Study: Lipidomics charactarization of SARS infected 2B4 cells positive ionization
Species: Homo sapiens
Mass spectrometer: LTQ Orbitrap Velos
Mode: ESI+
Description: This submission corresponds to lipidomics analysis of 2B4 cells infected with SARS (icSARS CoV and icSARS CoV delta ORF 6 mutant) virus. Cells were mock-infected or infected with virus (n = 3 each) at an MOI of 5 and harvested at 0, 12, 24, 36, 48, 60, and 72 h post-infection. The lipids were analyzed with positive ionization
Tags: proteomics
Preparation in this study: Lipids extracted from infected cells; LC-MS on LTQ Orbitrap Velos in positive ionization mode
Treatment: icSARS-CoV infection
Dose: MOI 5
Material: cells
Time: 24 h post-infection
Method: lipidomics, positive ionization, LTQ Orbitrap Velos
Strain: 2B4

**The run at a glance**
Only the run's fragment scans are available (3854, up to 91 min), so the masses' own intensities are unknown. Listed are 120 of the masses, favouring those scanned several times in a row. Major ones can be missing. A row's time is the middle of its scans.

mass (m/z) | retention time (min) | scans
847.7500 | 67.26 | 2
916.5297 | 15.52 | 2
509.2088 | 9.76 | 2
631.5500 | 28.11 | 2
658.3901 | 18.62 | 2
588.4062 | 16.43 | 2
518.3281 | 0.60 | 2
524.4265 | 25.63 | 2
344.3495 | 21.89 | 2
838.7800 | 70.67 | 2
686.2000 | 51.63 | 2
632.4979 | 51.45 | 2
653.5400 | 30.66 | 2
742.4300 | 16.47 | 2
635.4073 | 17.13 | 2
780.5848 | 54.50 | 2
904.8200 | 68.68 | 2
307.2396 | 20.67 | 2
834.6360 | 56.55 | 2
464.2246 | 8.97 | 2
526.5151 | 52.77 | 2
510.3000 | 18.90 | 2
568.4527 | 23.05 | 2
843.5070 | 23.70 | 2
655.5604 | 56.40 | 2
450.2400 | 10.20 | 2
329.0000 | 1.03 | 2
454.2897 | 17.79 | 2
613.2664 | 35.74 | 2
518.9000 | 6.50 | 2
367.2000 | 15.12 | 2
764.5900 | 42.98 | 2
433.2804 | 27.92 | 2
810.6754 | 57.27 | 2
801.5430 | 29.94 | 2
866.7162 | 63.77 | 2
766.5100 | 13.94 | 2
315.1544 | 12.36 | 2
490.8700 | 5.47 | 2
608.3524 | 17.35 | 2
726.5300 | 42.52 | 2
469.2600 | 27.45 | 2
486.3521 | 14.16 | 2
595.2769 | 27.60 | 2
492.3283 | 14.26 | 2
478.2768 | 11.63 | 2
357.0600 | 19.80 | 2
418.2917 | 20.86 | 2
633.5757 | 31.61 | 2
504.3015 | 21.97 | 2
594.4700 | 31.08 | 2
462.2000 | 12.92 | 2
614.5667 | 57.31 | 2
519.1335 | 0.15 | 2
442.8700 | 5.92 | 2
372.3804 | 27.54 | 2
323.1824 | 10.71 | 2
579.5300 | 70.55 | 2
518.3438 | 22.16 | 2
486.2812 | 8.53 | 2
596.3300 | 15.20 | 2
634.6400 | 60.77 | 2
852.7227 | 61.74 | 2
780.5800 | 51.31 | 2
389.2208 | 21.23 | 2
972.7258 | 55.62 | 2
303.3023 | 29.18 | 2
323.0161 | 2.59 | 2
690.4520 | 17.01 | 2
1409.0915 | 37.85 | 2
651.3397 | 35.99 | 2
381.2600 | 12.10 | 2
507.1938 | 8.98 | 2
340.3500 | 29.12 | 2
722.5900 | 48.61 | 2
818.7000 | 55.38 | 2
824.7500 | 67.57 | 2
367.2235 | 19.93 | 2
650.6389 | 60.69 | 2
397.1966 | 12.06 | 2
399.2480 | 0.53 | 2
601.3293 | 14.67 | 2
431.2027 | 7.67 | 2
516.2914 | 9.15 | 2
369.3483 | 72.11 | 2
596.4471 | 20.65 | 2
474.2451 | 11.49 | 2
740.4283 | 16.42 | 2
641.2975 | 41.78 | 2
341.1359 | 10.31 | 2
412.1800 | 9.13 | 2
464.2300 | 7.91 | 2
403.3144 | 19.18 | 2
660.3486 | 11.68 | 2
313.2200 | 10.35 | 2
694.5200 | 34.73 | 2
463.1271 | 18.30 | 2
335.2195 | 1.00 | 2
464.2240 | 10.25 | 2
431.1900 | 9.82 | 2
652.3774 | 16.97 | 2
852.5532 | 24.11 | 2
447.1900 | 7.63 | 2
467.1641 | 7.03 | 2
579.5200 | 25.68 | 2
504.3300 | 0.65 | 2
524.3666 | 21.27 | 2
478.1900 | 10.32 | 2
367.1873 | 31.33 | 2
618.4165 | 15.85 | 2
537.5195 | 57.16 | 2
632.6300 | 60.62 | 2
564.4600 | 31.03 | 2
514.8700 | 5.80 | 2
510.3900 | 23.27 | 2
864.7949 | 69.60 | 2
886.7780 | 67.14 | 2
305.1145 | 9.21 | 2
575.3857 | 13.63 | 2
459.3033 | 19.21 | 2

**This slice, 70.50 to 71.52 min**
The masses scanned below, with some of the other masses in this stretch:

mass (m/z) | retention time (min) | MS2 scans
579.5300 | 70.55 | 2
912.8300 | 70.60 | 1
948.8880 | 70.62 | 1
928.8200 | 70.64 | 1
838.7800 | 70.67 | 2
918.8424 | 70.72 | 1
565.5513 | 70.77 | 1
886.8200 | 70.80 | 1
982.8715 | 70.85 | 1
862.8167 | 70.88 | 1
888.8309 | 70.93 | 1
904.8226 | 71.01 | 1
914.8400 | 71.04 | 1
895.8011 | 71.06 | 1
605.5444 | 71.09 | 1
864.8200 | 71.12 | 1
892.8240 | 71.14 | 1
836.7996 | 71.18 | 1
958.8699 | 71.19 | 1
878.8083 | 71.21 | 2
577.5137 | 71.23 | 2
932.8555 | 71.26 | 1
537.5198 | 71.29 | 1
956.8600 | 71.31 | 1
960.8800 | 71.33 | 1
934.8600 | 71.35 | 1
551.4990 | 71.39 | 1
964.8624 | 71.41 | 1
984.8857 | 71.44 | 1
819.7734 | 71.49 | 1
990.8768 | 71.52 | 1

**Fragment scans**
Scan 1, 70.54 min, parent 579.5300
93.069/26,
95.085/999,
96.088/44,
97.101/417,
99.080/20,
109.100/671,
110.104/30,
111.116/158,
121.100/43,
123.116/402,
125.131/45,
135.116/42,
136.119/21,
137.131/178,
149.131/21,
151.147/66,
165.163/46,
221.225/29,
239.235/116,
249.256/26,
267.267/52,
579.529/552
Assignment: Ion formula probably C37H71O4+.
Annotated peaks: 579.529 C37H71O4+ precursor | 267.267 C18H35O+ | 239.235 C16H31O+ | 165.163 C12H21+ | 151.147 C11H19+ | 137.131 C10H17+ | 135.116 C10H15+ | 125.131 C9H17+ | 123.116 C9H15+ | 121.100 C9H13+ | 111.116 C8H15+ | 109.100 C8H13+ | 97.101 C7H13+ | 95.085 C7H11+

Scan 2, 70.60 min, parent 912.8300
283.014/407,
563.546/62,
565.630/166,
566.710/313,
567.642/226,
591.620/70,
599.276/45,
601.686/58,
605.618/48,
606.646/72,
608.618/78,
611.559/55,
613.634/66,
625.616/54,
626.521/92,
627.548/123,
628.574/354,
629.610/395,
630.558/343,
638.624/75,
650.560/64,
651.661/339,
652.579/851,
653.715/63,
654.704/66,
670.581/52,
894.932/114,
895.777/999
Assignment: Ion formula probably C59H110NO5+. A better scan would help confirm this.

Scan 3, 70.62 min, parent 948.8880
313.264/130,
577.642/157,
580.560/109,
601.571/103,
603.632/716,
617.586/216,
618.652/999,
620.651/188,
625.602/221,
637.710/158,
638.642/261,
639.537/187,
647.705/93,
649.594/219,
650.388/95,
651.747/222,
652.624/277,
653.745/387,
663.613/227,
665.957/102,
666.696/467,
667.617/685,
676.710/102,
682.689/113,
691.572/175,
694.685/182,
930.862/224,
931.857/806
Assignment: Composition C60H118NO6+; not identified further.

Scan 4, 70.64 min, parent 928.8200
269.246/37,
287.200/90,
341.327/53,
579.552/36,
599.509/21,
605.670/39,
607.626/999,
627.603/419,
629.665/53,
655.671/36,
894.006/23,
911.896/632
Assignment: Ion formula probably C59H110NO6+. A better scan would help confirm this.

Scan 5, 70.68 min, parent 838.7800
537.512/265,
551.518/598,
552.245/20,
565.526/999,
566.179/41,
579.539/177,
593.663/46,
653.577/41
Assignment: Composition C52H104NO6+; not identified further. A better scan would help confirm this.

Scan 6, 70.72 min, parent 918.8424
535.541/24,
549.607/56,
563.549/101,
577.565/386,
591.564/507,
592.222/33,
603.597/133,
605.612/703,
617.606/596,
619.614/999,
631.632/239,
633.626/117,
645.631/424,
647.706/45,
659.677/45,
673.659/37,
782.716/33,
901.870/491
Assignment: Ion formula probably C58H112NO6+.

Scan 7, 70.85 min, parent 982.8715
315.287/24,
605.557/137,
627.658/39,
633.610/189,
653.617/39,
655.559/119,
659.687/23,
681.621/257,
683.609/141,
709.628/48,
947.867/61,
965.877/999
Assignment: Ion formula probably C63H116NO6+.

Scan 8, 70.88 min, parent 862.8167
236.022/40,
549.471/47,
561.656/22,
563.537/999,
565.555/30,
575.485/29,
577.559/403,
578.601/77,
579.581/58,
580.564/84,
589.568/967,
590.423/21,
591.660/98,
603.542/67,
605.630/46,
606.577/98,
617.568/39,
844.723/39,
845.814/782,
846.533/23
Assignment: Ion formula probably C55H108NO5+. (p = 0.77).
Annotated peaks: 606.577 C39H76NO3+ | 580.564 C37H74NO3+ | 563.537 C37H71O3+

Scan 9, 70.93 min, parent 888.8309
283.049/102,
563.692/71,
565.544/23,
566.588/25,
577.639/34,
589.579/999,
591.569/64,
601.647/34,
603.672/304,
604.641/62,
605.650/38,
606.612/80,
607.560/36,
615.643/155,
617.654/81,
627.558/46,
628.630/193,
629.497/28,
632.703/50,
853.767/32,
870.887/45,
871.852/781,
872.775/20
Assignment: Ion formula probably C57H110NO5+.

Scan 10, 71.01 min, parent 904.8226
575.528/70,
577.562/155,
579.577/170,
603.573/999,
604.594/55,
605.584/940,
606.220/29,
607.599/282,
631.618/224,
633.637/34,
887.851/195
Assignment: Ion formula probably C57H110NO6+. A better scan would help confirm this.

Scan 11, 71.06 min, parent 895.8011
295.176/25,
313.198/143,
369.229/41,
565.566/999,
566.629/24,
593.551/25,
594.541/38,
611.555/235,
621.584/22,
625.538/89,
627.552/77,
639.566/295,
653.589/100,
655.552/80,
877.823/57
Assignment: Ion C59H107O5+, likely [M+H]+ of C59H106O5; structure open. A better scan would help confirm this. (p = 0.77).
Annotated peaks: 639.566 C43H75O3+ | 611.555 C38H75O5+ | 565.566 C41H73+ | 313.198 C17H29O5+

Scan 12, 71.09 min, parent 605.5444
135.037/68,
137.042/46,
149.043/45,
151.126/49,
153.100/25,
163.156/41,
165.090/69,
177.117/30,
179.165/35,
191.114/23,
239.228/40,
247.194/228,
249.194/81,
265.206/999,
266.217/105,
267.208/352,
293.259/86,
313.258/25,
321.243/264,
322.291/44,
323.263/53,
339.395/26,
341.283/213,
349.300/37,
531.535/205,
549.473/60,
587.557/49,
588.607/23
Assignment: Composition C39H73O4+; not identified further. A better scan would help confirm this.

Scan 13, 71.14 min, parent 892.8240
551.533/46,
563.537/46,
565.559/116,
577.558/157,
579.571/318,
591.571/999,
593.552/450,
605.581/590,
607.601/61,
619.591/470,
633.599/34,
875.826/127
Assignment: Ion formula probably C56H110NO6+.

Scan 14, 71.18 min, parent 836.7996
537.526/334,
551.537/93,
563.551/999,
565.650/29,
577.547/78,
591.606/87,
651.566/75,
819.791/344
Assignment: Ion formula probably C53H106NO5+.

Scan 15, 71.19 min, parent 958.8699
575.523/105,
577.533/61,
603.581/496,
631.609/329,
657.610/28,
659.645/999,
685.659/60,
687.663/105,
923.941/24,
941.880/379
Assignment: Ion formula probably C61H116NO6+.

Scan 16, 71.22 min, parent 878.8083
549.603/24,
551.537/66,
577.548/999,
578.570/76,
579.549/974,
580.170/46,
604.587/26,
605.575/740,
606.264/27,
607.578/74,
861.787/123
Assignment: Composition C55H108NO6+; not identified further. A better scan would help confirm this.

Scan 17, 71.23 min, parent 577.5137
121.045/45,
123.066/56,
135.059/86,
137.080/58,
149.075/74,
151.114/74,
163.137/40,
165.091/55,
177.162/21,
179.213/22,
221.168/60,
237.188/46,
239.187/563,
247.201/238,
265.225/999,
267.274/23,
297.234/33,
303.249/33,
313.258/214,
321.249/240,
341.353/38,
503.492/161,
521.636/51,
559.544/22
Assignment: Composition C37H69O4+; not identified further. A better scan would help confirm this.

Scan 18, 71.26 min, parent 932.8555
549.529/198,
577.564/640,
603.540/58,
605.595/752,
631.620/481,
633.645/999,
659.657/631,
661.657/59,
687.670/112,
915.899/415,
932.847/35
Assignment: Composition C59H114NO6+; not identified further. A better scan would help confirm this.

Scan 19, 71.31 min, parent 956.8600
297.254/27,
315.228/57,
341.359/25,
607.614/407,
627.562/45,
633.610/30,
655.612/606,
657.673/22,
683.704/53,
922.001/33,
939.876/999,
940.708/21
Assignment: Ion formula probably C61H114NO6+.

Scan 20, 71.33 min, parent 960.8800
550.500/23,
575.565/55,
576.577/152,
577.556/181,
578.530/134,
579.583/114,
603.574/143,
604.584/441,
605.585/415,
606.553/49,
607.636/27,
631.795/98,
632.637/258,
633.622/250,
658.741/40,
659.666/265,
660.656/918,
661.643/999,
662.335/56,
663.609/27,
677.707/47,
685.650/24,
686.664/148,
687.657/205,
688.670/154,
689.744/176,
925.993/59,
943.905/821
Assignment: Composition C61H116NO6+; not identified further. The selected precursor is its M+2 isotope peak.

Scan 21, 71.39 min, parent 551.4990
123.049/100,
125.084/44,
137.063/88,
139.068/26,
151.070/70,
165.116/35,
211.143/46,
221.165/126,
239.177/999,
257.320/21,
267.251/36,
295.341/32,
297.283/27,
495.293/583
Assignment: Composition C35H67O4+; not identified further. (p = 0.98). Likely class: Glycerolipids. A better scan would help confirm this.
Annotated peaks: 239.177 C18H23+

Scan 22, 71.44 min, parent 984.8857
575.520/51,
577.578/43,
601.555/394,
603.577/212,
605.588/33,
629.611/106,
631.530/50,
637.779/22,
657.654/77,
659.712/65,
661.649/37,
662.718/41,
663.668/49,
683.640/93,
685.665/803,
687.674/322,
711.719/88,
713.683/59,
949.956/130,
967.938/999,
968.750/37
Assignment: Ion formula probably C63H118NO6+. A better scan would help confirm this.

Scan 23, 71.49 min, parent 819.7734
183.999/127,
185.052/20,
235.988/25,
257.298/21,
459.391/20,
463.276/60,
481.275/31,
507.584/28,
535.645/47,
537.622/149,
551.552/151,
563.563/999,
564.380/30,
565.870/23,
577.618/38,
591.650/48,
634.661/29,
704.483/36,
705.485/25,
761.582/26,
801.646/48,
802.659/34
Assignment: Composition C53H103O5+; not identified further. A better scan would help confirm this.

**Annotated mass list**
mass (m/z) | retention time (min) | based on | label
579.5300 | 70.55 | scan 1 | tentatively C37H71O4+
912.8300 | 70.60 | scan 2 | tentatively C59H110NO5+
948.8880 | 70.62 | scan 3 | probably C60H118NO6+
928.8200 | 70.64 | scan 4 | tentatively C59H110NO6+
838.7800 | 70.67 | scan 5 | probably C52H104NO6+
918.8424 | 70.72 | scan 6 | tentatively C58H112NO6+
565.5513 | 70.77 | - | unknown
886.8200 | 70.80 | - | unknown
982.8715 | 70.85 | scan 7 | tentatively C63H116NO6+
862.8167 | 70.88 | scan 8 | tentatively C55H108NO5+
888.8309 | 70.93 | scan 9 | tentatively C57H110NO5+
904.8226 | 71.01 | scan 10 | tentatively C57H110NO6+
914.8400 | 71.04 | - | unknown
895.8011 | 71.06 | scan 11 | probably C59H106O5 [M+H]+
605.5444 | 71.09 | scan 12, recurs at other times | probably C39H73O4+ (perhaps background, or a peak's tail)
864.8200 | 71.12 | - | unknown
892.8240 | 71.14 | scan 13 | tentatively C56H110NO6+
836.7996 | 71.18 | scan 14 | tentatively C53H106NO5+
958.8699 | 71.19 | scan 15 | tentatively C61H116NO6+
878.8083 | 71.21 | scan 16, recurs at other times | probably C55H108NO6+ (perhaps background, or a peak's tail)
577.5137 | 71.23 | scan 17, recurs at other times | probably C37H69O4+ (perhaps background, or a peak's tail)
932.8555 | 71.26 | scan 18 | probably C59H114NO6+
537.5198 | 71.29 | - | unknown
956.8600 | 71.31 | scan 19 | tentatively C61H114NO6+
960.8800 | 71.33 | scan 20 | perhaps an isotope peak of C61H116NO6+
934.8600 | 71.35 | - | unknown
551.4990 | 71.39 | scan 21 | probably C35H67O4+
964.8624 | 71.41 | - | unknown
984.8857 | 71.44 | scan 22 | tentatively C63H118NO6+
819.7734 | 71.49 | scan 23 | probably C53H103O5+
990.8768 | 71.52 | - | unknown